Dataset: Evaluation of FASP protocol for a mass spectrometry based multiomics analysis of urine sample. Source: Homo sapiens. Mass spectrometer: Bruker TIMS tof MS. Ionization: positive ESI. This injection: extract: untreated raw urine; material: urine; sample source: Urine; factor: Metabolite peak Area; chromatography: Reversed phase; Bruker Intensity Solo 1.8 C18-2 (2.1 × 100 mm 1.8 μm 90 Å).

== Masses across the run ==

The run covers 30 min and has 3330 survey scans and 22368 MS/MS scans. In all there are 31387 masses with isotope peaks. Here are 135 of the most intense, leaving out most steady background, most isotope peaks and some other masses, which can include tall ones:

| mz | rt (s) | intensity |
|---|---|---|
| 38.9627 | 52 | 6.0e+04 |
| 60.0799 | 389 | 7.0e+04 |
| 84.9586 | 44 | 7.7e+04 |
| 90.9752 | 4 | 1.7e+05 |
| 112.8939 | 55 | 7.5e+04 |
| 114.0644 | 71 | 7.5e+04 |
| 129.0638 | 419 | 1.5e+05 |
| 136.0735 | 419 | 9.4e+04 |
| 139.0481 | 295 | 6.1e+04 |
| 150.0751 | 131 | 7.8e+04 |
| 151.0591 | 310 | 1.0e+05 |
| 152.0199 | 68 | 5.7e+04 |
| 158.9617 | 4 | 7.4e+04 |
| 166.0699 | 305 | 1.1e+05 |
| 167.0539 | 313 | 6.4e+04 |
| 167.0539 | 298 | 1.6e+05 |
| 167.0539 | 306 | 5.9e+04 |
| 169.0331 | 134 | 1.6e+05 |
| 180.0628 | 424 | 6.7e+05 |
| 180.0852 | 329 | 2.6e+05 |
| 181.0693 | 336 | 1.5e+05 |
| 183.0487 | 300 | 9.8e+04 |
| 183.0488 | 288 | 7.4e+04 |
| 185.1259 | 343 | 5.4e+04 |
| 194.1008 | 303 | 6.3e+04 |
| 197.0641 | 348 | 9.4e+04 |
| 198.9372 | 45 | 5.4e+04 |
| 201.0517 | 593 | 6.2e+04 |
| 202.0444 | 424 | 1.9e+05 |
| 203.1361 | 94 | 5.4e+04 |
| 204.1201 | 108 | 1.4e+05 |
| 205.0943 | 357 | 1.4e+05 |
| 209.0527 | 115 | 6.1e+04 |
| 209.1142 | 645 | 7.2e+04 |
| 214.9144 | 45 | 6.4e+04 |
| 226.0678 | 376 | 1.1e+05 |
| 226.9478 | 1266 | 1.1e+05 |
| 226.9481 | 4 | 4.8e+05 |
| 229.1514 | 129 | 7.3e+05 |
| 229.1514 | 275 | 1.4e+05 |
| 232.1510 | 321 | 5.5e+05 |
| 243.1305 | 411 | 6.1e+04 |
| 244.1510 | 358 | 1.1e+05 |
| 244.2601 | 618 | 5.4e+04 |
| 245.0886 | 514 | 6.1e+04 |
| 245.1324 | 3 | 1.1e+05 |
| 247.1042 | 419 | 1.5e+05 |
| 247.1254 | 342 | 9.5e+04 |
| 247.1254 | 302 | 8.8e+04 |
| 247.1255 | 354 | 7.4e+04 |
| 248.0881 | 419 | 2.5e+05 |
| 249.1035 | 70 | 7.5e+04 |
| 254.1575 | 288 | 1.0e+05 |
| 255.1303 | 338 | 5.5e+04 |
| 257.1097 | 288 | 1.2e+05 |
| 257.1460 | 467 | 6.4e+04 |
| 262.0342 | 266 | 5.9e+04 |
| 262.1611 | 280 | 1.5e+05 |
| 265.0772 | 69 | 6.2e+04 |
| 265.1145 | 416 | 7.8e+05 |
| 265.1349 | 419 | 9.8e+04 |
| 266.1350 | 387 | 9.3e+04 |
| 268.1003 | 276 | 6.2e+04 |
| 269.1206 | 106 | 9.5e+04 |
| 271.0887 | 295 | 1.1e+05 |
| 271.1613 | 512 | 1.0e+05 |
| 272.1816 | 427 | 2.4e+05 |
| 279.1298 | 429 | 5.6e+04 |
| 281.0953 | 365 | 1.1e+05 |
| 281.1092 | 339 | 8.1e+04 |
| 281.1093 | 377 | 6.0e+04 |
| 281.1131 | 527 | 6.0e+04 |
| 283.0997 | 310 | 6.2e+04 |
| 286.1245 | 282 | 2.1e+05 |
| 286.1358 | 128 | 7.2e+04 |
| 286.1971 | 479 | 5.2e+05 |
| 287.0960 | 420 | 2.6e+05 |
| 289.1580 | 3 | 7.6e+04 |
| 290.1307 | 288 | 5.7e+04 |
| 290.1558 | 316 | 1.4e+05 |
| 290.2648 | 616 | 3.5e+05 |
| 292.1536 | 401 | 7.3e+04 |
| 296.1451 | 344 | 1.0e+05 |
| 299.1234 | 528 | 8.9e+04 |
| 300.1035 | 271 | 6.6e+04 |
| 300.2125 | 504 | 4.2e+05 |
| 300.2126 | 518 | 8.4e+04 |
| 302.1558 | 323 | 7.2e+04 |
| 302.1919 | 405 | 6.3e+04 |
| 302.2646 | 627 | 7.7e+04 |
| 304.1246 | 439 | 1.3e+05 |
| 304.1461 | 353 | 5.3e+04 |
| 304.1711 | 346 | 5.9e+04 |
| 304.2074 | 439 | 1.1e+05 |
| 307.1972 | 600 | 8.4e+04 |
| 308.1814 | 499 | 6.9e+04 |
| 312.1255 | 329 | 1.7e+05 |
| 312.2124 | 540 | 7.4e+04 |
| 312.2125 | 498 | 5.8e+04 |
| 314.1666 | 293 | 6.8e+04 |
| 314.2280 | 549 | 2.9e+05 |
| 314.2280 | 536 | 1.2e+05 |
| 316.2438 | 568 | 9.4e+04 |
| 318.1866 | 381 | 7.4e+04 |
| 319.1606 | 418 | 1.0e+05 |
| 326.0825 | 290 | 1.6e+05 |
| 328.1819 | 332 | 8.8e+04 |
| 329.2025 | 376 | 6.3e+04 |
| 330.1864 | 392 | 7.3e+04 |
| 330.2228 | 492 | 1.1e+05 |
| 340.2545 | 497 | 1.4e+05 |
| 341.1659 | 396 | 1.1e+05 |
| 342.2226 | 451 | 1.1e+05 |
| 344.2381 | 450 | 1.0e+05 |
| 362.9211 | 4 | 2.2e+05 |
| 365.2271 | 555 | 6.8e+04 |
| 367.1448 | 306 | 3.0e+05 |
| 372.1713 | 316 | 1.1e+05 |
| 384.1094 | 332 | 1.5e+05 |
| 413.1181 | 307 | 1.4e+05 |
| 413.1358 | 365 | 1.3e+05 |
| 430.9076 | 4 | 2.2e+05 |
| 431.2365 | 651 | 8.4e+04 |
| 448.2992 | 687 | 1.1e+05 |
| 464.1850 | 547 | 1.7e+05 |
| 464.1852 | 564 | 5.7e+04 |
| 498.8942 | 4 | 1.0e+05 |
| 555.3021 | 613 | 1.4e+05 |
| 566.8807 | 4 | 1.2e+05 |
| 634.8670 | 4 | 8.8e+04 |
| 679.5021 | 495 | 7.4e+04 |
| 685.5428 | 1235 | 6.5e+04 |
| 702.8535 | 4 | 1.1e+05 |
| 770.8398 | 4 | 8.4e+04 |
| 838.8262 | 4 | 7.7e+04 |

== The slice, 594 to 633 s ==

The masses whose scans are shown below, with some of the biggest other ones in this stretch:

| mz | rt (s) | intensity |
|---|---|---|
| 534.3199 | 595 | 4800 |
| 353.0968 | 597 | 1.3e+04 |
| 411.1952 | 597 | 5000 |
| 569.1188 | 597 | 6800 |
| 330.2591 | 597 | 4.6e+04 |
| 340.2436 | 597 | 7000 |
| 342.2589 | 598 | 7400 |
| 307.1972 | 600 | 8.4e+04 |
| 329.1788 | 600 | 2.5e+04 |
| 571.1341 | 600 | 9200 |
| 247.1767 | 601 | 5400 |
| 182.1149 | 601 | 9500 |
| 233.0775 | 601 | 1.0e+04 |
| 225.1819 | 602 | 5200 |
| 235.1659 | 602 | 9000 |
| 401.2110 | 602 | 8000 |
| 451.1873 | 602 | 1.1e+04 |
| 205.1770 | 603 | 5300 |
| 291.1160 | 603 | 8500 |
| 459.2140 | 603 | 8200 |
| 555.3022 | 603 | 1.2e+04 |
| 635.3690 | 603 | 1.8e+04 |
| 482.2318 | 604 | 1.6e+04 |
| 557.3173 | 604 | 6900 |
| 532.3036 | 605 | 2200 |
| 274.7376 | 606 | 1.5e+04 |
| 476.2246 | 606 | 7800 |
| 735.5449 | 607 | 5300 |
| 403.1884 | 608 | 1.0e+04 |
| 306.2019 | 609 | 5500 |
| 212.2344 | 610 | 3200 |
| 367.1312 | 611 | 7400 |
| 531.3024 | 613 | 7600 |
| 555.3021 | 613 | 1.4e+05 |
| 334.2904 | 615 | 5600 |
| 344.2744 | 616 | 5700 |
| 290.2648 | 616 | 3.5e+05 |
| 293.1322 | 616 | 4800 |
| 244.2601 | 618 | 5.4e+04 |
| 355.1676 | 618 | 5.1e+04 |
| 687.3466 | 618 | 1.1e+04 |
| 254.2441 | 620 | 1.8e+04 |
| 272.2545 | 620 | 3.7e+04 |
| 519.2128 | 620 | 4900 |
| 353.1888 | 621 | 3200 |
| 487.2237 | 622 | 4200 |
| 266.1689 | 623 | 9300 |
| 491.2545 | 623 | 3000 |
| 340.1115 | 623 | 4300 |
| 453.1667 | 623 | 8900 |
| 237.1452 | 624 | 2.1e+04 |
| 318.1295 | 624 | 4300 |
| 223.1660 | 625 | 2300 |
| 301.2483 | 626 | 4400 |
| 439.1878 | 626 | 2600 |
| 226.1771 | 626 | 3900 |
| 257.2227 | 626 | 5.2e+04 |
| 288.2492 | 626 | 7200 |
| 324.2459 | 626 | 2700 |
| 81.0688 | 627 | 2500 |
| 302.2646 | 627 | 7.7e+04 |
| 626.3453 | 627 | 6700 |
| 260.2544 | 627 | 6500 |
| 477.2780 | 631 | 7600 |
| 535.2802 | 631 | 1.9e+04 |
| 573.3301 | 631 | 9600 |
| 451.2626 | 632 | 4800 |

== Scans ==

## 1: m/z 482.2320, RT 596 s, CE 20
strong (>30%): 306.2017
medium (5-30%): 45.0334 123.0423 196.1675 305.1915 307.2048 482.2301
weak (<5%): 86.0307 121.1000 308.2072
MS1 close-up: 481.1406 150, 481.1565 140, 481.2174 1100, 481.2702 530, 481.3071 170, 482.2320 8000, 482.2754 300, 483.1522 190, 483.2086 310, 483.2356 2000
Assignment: Mass differences fit C6H8O6 to 306.2017. Low-mass fragments fit 45.0334 C2H5O+. No confident formula. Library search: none.

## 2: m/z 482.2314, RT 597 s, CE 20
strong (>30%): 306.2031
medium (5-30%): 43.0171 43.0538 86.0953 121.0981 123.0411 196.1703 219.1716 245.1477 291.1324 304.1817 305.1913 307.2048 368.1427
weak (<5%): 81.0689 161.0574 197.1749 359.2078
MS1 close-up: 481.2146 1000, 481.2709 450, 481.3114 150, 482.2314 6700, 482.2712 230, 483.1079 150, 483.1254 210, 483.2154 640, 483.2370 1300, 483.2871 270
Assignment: Mass differences fit C6H8O6 to 306.2031. Low-mass fragments fit 86.0953 C5H12N+, 43.0538 C3H7+, 43.0171 C2H3O+. Tentative formulas, best first: C22H37NNaO9+, score 0.13. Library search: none.

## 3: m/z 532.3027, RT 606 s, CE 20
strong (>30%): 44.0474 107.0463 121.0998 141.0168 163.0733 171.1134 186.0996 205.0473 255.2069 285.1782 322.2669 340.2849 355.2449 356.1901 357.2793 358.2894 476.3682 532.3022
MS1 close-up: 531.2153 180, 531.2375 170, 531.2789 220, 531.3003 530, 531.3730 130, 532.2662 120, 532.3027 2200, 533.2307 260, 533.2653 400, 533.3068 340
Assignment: Low-mass fragments fit 44.0474 C2H6N+. No confident formula. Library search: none.

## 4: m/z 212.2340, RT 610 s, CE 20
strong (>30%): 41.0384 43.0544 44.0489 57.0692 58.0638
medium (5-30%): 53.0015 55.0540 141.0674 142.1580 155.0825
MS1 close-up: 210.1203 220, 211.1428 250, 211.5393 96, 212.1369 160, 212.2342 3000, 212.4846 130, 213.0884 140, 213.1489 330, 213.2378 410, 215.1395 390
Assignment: The ion is C14H30N+. (p = 0.99).
Fragment ions: 142.1580 = C9H20N+ loss of C5H10 | 58.0638 = C3H8N+ loss of C11H22 | 57.0692 = C4H9+ loss of C10H21N | 55.0540 = C4H7+ loss of C10H23N | 44.0489 = C2H6N+ loss of C12H24 | 43.0544 = C3H7+ loss of C11H23N | 41.0384 = C3H5+ loss of C11H25N

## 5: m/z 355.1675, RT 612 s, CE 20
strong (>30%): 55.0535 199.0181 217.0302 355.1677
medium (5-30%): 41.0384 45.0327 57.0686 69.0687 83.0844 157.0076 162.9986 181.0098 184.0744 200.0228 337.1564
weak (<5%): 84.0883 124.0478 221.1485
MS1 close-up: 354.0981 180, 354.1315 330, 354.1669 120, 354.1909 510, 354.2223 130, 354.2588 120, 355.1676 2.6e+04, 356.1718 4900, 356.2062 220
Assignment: Ion C16H28NaO7+, likely [M+Na]+ of C16H28O7; structure open. (p = 0.93). Likely class: Organooxygen compounds.
Ranked candidates for C16H28O7 [M+Na]+: CC1CCC(C(C)C)C(OC2OC(C(=O)O)C(O)C(O)C2O)C1: 0.42 | other: 0.58
Fragment ions: 355.1677 = C16H28NaO7+ precursor | 337.1564 = C16H26NaO6+ loss of H2O | 221.1485 = C12H22NaO2+ loss of C4H6O5 | 217.0302 = C6H10NaO7+ loss of C10H18 | 199.0181 = C6H8NaO6+ loss of C10H20O | 181.0098 = C6H6NaO5+ loss of C10H22O2 | 83.0844 = C6H11+ | 69.0687 = C5H9+ | 57.0686 = C4H9+ | 55.0535 = C4H7+ | 45.0327 = C2H5O+ | 41.0384 = C3H5+

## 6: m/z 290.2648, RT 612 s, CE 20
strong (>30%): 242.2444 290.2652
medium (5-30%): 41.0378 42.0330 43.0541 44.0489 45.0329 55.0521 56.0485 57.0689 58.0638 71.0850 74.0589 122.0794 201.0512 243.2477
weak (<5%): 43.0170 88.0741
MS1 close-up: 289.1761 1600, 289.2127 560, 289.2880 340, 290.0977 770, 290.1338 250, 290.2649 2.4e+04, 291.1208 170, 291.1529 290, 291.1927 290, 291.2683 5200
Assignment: The ion is C16H36NO3+. (p = 1.00). Likely class: Organonitrogen compounds.
Ranked candidates for C16H35NO3 [M+H]+: N,N-bis(2-hydroxyethyl)dodecan-1-amine oxide, CCCCCCCCCCCC[N+]([O-])(CCO)CCO: 0.51 | other: 0.49
Fragment ions: 290.2652 = C16H36NO3+ precursor | 242.2444 = C15H32NO+ loss of CH4O2 | 122.0794 = C4H12NO3+ loss of C12H24 | 88.0741 = C4H10NO+ | 74.0589 = C3H8NO+ | 71.0850 = C5H11+ | 58.0638 = C3H8N+ | 57.0689 = C4H9+ | 56.0485 = C3H6N+ | 55.0521 = C4H7+ | 45.0329 = C2H5O+ | 44.0489 = C2H6N+ | 43.0541 = C3H7+ | 43.0170 = C2H3O+ | 42.0330 = C2H4N+ | 41.0378 = C3H5+

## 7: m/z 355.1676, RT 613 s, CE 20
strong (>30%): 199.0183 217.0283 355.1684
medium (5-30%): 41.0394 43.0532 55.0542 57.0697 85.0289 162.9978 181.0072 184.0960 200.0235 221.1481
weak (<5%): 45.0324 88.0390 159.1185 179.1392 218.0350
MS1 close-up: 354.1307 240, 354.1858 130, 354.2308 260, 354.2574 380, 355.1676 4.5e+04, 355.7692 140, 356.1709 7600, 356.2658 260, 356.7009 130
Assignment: Ion C16H28NaO7+, likely [M+Na]+ of C16H28O7; structure open. (p = 0.92).
Ranked candidates for C16H28O7 [M+Na]+: CC1CCC(C(C)C)C(OC2OC(C(=O)O)C(O)C(O)C2O)C1: 0.42 | other: 0.58
Fragment ions: 355.1684 = C16H28NaO7+ precursor | 221.1481 = C12H22NaO2+ loss of C4H6O5 | 217.0283 = C6H10NaO7+ loss of C10H18 | 199.0183 = C6H8NaO6+ loss of C10H20O | 179.1392 = C10H20NaO+ loss of C6H8O6 | 85.0289 = C4H5O2+ | 57.0697 = C4H9+ | 55.0542 = C4H7+ | 45.0324 = C2H5O+ | 43.0532 = C3H7+ | 41.0394 = C3H5+

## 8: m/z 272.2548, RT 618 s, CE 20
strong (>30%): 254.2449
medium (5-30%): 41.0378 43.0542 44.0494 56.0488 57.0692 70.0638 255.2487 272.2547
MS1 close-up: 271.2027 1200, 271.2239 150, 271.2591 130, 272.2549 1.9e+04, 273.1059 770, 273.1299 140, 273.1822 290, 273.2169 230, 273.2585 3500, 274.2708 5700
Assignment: Ion formula probably C16H34NO2+. (p = 0.53).
Fragment ions: 272.2547 = C16H34NO2+ precursor | 254.2449 = C16H32NO+ loss of H2O | 70.0638 = C4H8N+ | 57.0692 = C4H9+ | 56.0488 = C3H6N+ | 44.0494 = C2H6N+ | 43.0542 = C3H7+ | 41.0378 = C3H5+

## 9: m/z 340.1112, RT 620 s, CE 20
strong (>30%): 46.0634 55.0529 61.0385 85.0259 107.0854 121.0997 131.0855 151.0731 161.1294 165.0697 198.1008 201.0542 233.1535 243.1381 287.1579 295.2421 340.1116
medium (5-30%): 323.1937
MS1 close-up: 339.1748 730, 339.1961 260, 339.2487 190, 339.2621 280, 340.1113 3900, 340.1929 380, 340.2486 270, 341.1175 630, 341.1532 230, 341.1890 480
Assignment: The ion is C17H19NNaO5+. This ion alone may not settle the call. (p = 0.91).
Fragment ions: 340.1116 = C17H19NNaO5+ precursor | 243.1381 = C16H19O2+ loss of CNNaO3 | 201.0542 = C12H9O3+ loss of C5H10NNaO2 | 165.0697 = C13H9+ loss of C4H10NNaO5 | 131.0855 = C10H11+ | 107.0854 = C8H11+ | 85.0259 = C2H6NaO2+ | 55.0529 = C4H7+ | 46.0634 = C2H8N+

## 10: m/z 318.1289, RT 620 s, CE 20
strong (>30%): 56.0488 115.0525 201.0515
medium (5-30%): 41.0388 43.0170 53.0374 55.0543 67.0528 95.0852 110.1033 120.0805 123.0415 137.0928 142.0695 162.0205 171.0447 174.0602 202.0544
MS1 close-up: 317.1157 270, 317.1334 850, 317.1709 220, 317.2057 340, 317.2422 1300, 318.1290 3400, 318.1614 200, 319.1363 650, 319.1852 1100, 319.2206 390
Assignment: The ion is C17H20NO5+. A better scan would help confirm this. (p = 0.94).
Fragment ions: 201.0515 = C12H9O3+ loss of C5H11NO2 | 171.0447 = C11H7O2+ loss of C6H13NO3 | 123.0415 = C7H7O2+ loss of C10H13NO3 | 120.0805 = C8H10N+ loss of C9H10O5 | 115.0525 = C9H7+ | 95.0852 = C7H11+ | 67.0528 = C5H7+ | 56.0488 = C3H6N+ | 55.0543 = C4H7+ | 53.0374 = C4H5+ | 43.0170 = C2H3O+ | 41.0388 = C3H5+

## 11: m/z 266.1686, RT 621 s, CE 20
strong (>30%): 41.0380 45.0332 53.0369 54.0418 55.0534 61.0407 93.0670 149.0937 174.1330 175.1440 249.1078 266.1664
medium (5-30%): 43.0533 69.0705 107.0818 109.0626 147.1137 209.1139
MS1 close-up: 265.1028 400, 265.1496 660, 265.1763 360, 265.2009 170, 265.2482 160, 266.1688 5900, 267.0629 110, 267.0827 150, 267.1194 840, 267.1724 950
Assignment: Low-mass fragments fit 69.0705 C5H9+, 55.0534 C4H7+, 45.0332 C2H5O+, 43.0533 C3H7+, 41.0380 C3H5+. No confident formula. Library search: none.

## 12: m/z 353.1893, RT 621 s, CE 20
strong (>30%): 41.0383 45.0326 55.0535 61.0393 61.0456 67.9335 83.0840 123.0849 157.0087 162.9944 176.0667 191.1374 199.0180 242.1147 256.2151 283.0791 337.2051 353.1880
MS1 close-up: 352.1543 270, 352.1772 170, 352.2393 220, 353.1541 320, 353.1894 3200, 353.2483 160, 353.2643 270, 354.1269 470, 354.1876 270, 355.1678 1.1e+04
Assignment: Mass differences fit C6H10O5 to 191.1374. Low-mass fragments fit 83.0840 C6H11+, 55.0535 C4H7+, 45.0326 C2H5O+, 41.0383 C3H5+. No confident formula. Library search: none.

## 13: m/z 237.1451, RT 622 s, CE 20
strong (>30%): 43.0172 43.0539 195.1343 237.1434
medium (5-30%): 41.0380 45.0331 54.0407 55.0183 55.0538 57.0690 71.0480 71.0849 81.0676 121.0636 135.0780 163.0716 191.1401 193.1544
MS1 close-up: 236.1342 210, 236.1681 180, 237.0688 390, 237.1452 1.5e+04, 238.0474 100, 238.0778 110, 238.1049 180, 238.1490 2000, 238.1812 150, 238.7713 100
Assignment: Mass differences fit C2H2O to 195.1343, CO2 to 193.1544, CH2O2 to 191.1401. Low-mass fragments fit 71.0849 C5H11+, 57.0690 C4H9+, 55.0538 C4H7+, 55.0183 C3H3O+, 45.0331 C2H5O+, 43.0539 C3H7+, 43.0172 C2H3O+, 41.0380 C3H5+. Tentative formulas, best first: C12H22NaO3+, score 0.10. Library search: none.

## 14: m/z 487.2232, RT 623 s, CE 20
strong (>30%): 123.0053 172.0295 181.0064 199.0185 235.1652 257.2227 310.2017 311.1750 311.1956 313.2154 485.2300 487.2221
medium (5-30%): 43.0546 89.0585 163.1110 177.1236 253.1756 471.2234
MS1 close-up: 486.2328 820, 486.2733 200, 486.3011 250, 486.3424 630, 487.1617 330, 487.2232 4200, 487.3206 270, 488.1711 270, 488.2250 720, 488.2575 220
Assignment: Ion formula probably C25H36NaO8+. A better scan would help confirm this. (p = 0.83).
Fragment ions: 487.2221 = C25H36NaO8+ precursor | 311.1956 = C19H28NaO2+ loss of C6H8O6 | 235.1652 = C13H24NaO2+ | 177.1236 = C10H18NaO+ | 163.1110 = C11H15O+ | 89.0585 = C4H9O2+ | 43.0546 = C3H7+

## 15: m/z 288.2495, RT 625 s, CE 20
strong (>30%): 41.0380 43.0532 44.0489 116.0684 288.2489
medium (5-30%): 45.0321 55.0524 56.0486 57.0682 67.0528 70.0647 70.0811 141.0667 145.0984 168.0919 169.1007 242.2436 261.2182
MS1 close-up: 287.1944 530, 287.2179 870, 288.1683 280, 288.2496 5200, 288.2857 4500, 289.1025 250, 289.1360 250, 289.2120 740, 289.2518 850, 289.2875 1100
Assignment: Ion formula probably C16H34NO3+. A better scan would help confirm this. (p = 0.72) The spectrum may be mixed.
Fragment ions: 288.2489 = C16H34NO3+ precursor | 116.0684 = C5H10NO2+ loss of C11H24O | 70.0647 = C4H8N+ | 67.0528 = C5H7+ | 57.0682 = C4H9+ | 56.0486 = C3H6N+ | 55.0524 = C4H7+ | 45.0321 = C2H5O+ | 44.0489 = C2H6N+ | 43.0532 = C3H7+ | 41.0380 = C3H5+

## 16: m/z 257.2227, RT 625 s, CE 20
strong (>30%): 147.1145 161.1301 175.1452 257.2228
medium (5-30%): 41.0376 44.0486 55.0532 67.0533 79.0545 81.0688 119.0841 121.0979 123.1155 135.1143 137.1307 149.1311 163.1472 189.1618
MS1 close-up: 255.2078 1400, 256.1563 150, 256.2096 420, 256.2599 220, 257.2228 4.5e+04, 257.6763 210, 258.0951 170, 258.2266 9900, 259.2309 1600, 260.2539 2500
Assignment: The ion is C19H29+. A better scan would help confirm this. (p = 0.92).
Fragment ions: 257.2228 = C19H29+ precursor | 189.1618 = C14H21+ loss of C5H8 | 175.1452 = C13H19+ loss of C6H10 | 163.1472 = C12H19+ loss of C7H10 | 161.1301 = C12H17+ loss of C7H12 | 149.1311 = C11H17+ loss of C8H12 | 147.1145 = C11H15+ loss of C8H14 | 137.1307 = C10H17+ loss of C9H12 | 135.1143 = C10H15+ loss of C9H14 | 123.1155 = C9H15+ loss of C10H14 | 119.0841 = C9H11+ loss of C10H18 | 81.0688 = C6H9+ loss of C13H20 | 79.0545 = C6H7+ loss of C13H22 | 67.0533 = C5H7+ loss of C14H22 | 55.0532 = C4H7+ | 41.0376 = C3H5+

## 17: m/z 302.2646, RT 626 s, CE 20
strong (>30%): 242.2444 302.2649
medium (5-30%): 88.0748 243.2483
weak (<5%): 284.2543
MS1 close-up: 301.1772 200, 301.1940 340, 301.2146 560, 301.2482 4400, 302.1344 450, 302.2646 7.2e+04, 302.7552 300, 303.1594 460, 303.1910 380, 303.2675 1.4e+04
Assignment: Tentatively 3-[dodecyl(2-hydroxyethyl)amino]propanoic acid, CCCCCCCCCCCCN(CCO)CCC(=O)O or a related isomer (C17H35NO3, [M+H]+). (p = 0.63).
Fragment ions: 302.2649 = C17H36NO3+ precursor | 284.2543 = C17H34NO2+ loss of H2O | 242.2444 = C15H32NO+ loss of C2H4O2 | 88.0748 = C4H10NO+

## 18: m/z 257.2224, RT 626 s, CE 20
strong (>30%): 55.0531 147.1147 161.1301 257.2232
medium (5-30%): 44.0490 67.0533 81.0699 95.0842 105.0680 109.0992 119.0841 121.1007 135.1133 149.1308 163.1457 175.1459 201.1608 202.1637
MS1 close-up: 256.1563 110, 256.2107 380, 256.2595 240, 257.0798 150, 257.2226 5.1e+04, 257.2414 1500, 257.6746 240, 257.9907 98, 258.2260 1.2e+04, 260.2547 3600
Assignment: The ion is C19H29+. (p = 1.00).
Ranked candidates: Androstane-3,17-diol, CC12CCC3C(CCC4CC(O)CCC43C)C1CCC2O as [M+H-2H2O]+: 0.16 | CC12CCCC1C1CC=C3CC(O)CCC3(C)C1CC2 as [M+H-H2O]+: 0.09 | CC12CCCC=C1CCC1C2CCC2(C)C(O)CCC12 as [M+H-H2O]+: 0.09 | other: 0.66
Fragment ions: 257.2232 = C19H29+ precursor | 201.1608 = C15H21+ loss of C4H8 | 175.1459 = C13H19+ loss of C6H10 | 163.1457 = C12H19+ loss of C7H10 | 161.1301 = C12H17+ loss of C7H12 | 149.1308 = C11H17+ loss of C8H12 | 147.1147 = C11H15+ loss of C8H14 | 121.1007 = C9H13+ loss of C10H16 | 119.0841 = C9H11+ loss of C10H18 | 109.0992 = C8H13+ loss of C11H16 | 105.0680 = C8H9+ loss of C11H20 | 95.0842 = C7H11+ loss of C12H18 | 81.0699 = C6H9+ loss of C13H20 | 67.0533 = C5H7+ loss of C14H22 | 55.0531 = C4H7+

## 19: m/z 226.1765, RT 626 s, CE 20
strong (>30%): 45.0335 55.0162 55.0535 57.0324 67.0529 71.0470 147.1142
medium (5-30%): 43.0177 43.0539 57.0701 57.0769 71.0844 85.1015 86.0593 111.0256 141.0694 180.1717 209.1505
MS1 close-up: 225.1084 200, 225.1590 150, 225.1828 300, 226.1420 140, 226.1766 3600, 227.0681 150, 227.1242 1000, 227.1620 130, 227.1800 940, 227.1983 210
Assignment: Ion formula probably C13H24NO2+. This spectrum alone may not be enough to confirm it. (p = 0.53).
Fragment ions: 209.1505 = C13H21O2+ loss of NH3 | 180.1717 = C12H22N+ loss of CH2O2 | 86.0593 = C4H8NO+ loss of C9H16O | 85.1015 = C6H13+ loss of C7H11NO2 | 71.0844 = C5H11+ loss of C8H13NO2 | 71.0470 = C4H7O+ loss of C9H17NO | 67.0529 = C5H7+ loss of C8H17NO2 | 57.0701 = C4H9+ loss of C9H15NO2 | 57.0324 = C3H5O+ loss of C10H19NO | 55.0535 = C4H7+ loss of C9H17NO2 | 55.0162 = C3H3O+ loss of C10H21NO | 45.0335 = C2H5O+ loss of C11H19NO | 43.0539 = C3H7+ loss of C10H17NO2 | 43.0177 = C2H3O+ loss of C11H21NO

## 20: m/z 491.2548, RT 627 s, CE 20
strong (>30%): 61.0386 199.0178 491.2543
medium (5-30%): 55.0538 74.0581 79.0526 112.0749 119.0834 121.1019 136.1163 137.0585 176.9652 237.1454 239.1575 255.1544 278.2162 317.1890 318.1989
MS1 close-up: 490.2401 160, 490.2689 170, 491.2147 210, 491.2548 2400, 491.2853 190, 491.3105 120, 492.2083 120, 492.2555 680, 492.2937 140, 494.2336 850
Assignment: Low-mass fragments fit 121.1019 C9H13+, 74.0581 C3H8NO+, 55.0538 C4H7+. No confident formula. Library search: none.

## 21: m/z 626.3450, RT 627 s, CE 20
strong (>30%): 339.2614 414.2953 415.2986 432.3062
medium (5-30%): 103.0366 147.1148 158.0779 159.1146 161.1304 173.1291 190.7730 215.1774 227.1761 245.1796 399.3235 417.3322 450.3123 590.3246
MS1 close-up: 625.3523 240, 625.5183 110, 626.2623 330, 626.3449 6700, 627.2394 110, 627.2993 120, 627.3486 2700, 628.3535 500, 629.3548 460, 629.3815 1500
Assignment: Ion formula probably C32H52NO11+. (p = 0.58).
Ranked candidates for C32H51NO11 [M+H]+: Glycochenodeoxycholic acid 3-glucuronide, CC(CCC(=O)NCC(=O)O)C1CCC2C3C(O)CC4CC(OC5OC(C(=O)O)C(O)C(O)C5O)CCC4(C)C3CCC12C: 0.29 | CC(CCC(=O)NCC(=O)O)C1CCC2C3CCC4CC(OC5OC(C(=O)O)C(O)C(O)C5O)CCC4(C)C3CC(O)C12C (in silico): 0.03 | other: 0.68
Fragment ions: 590.3246 = C32H48NO9+ loss of 2 H2O | 432.3062 = C26H42NO4+ loss of C6H10O7 | 417.3322 = C27H45O3+ | 399.3235 = C27H43O2+ | 227.1761 = C17H23+ | 215.1774 = C16H23+ | 161.1304 = C12H17+ | 159.1146 = C12H15+ | 147.1148 = C11H15+ | 103.0366 = C4H7O3+

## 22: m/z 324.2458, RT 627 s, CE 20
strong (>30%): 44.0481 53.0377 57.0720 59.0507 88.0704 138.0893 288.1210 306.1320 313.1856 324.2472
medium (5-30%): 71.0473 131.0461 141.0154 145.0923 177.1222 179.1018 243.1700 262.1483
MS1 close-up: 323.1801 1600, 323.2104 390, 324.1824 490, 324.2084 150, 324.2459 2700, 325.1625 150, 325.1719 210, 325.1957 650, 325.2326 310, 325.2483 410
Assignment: Appears at about the same time as scan 17, and together they fit one molecule, C17H35NO3, as [M+H]+ there and [M+Na]+ here. Tentatively 3-[dodecyl(2-hydroxyethyl)amino]propanoic acid, CCCCCCCCCCCCN(CCO)CCC(=O)O or a related isomer (C17H35NO3, [M+Na]+). This ion alone may not settle the call. (p = 0.52).
Fragment ions: 324.2472 = C17H35NNaO3+ precursor | 179.1018 = C9H16NaO2+ loss of C8H19NO | 177.1222 = C10H18NaO+ loss of C7H17NO2 | 71.0473 = C4H7O+ | 59.0507 = C3H7O+ | 44.0481 = C2H6N+

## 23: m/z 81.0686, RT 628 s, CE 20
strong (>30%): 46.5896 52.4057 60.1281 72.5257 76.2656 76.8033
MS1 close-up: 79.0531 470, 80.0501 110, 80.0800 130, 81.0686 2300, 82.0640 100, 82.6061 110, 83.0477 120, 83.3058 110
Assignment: Ion formula probably C6H9+. A better scan would help confirm this. Much of the strong signal is not assigned to this ion.

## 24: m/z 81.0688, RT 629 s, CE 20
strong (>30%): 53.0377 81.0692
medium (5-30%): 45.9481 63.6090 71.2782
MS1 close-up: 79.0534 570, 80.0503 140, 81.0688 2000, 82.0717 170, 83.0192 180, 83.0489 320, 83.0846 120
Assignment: Ion formula probably C6H9+. A better scan would help confirm this. (p = 0.90).
Fragment ions: 81.0692 = C6H9+ precursor | 53.0377 = C4H5+ loss of C2H4

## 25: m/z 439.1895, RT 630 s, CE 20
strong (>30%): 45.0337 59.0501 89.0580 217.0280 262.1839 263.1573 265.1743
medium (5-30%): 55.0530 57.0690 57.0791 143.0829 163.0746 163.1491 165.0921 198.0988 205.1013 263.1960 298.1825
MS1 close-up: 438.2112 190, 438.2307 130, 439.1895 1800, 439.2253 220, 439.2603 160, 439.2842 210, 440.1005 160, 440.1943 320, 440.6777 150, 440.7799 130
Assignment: Mass differences fit C6H8O6 to 263.1573. Low-mass fragments fit 163.1491 C12H19+, 89.0580 C4H9O2+, 59.0501 C3H7O+, 57.0690 C4H9+, 55.0530 C4H7+, 45.0337 C2H5O+. Tentative formulas, best first: C17H31N2O11+, score 0.17. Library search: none.

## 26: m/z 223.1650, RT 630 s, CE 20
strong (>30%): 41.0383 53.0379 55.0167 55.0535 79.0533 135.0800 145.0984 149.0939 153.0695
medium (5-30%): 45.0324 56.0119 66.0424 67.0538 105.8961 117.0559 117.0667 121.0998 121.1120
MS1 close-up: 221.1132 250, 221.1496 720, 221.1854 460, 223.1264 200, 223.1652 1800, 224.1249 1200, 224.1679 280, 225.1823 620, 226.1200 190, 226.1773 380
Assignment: The ion is C14H23O2+. A better scan would help confirm this. (p = 0.90).
Fragment ions: 149.0939 = C10H13O+ loss of C4H10O | 135.0800 = C9H11O+ loss of C5H12O | 121.0998 = C9H13+ loss of C5H10O2 | 79.0533 = C6H7+ loss of C8H16O2 | 67.0538 = C5H7+ loss of C9H16O2 | 55.0535 = C4H7+ loss of C10H16O2 | 55.0167 = C3H3O+ loss of C11H20O | 53.0379 = C4H5+ loss of C10H18O2 | 45.0324 = C2H5O+ loss of C12H18O | 41.0383 = C3H5+ loss of C11H18O2

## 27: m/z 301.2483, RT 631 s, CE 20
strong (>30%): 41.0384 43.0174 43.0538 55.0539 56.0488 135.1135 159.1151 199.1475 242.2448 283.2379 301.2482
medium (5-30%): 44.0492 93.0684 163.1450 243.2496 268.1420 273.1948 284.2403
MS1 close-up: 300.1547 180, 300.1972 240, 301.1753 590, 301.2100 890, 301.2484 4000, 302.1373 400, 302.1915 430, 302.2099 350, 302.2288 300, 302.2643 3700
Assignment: The ion is C21H33O+. A better scan would help confirm this. (p = 0.90).
Ranked candidates: Allylestrenol, C=CCC1(O)CCC2C3CCC4=CCCCC4C3CCC21C as [M+H]+: 0.07 | C=C1CC2C3CCC4=CCCCC4C3CCC2(C)C1(O)CC as [M+H]+: 0.04 | 3alpha-hydroxy-5alpha-pregnan-20-one, CC(=O)C1CCC2C3CCC4CC(O)CCC4(C)C3CCC12C as [M+H-H2O]+: 0.04 | other: 0.85
Fragment ions: 301.2482 = C21H33O+ precursor | 283.2379 = C21H31+ loss of H2O | 199.1475 = C15H19+ loss of C6H14O | 159.1151 = C12H15+ loss of C9H18O | 93.0684 = C7H9+ | 55.0539 = C4H7+ | 43.0538 = C3H7+ | 43.0174 = C2H3O+ | 41.0384 = C3H5+

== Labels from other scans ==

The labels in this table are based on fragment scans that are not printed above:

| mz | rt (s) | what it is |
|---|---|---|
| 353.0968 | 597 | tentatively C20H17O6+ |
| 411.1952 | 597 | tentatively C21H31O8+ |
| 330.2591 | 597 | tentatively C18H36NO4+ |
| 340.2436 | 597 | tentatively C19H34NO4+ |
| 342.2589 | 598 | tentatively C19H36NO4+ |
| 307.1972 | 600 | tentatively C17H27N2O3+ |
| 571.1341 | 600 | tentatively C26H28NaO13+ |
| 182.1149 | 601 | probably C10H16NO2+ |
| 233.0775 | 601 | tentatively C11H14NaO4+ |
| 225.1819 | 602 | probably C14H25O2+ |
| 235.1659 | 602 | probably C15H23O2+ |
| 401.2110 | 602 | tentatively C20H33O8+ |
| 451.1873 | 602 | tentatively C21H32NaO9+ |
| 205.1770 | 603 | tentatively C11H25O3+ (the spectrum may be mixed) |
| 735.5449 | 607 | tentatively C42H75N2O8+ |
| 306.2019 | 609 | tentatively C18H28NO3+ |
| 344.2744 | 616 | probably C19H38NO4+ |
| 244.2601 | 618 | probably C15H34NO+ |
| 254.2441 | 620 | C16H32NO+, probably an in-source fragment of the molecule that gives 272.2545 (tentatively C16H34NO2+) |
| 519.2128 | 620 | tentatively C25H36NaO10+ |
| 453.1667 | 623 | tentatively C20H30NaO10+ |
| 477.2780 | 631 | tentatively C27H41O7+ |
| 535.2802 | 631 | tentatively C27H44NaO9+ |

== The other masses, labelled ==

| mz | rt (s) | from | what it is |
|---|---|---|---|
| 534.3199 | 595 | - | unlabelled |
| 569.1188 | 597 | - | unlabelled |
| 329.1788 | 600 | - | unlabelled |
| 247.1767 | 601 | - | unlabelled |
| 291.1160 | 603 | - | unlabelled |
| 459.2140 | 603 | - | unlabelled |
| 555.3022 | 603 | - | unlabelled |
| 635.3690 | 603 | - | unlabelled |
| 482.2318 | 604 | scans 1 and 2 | unlabelled |
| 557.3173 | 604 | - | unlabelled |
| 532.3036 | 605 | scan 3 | unlabelled |
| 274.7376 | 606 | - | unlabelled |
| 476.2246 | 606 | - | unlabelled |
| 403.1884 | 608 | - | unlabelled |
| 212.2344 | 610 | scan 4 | C14H30N+ |
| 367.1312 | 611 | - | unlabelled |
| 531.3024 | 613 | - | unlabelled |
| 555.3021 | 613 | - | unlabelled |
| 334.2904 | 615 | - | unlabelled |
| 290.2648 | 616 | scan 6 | C16H36NO3+ |
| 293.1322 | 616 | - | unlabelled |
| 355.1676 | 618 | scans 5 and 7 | probably C16H28O7 [M+Na]+ |
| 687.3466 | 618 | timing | probably [2M+Na]+ of the molecule that gives 355.1676 (C16H28O7) |
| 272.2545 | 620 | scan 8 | tentatively C16H34NO2+ |
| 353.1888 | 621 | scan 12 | unlabelled |
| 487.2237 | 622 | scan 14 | tentatively C25H36NaO8+ |
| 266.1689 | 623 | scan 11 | unlabelled |
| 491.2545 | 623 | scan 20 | unlabelled |
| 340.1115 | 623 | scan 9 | probably C17H19NNaO5+ |
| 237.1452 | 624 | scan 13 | unlabelled |
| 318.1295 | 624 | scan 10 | probably C17H20NO5+ |
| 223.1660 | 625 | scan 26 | probably C14H23O2+ |
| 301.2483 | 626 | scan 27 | probably C21H33O+ |
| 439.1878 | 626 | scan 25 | unlabelled |
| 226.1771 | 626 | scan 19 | tentatively C13H24NO2+ |
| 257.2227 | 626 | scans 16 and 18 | probably C19H29+ |
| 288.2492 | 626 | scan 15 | tentatively C16H34NO3+ (the spectrum may be mixed) |
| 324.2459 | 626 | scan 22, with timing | probably [M+Na]+ of the molecule that gives 302.2646 (C17H35NO3), usually a lab contaminant |
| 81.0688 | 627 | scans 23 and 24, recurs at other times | tentatively C6H9+ (the spectrum may be mixed) (perhaps background, or a peak's tail) |
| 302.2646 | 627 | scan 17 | tentatively 3-[dodecyl(2-hydroxyethyl)amino]propanoic acid or an isomer, C17H35NO3 [M+H]+, usually a lab contaminant |
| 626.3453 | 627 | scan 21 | tentatively C32H52NO11+ |
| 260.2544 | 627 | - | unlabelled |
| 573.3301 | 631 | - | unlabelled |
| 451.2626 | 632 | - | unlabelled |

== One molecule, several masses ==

- At 618 s, 2 masses probably come from one molecule, C16H28O7: 355.1676 [M+Na]+ and 687.3466 [2M+Na]+.
- At 627 s, 2 masses probably come from one molecule, tentatively 3-[dodecyl(2-hydroxyethyl)amino]propanoic acid or an isomer (C17H35NO3), usually a lab contaminant: 302.2646 [M+H]+ and 324.2459 [M+Na]+.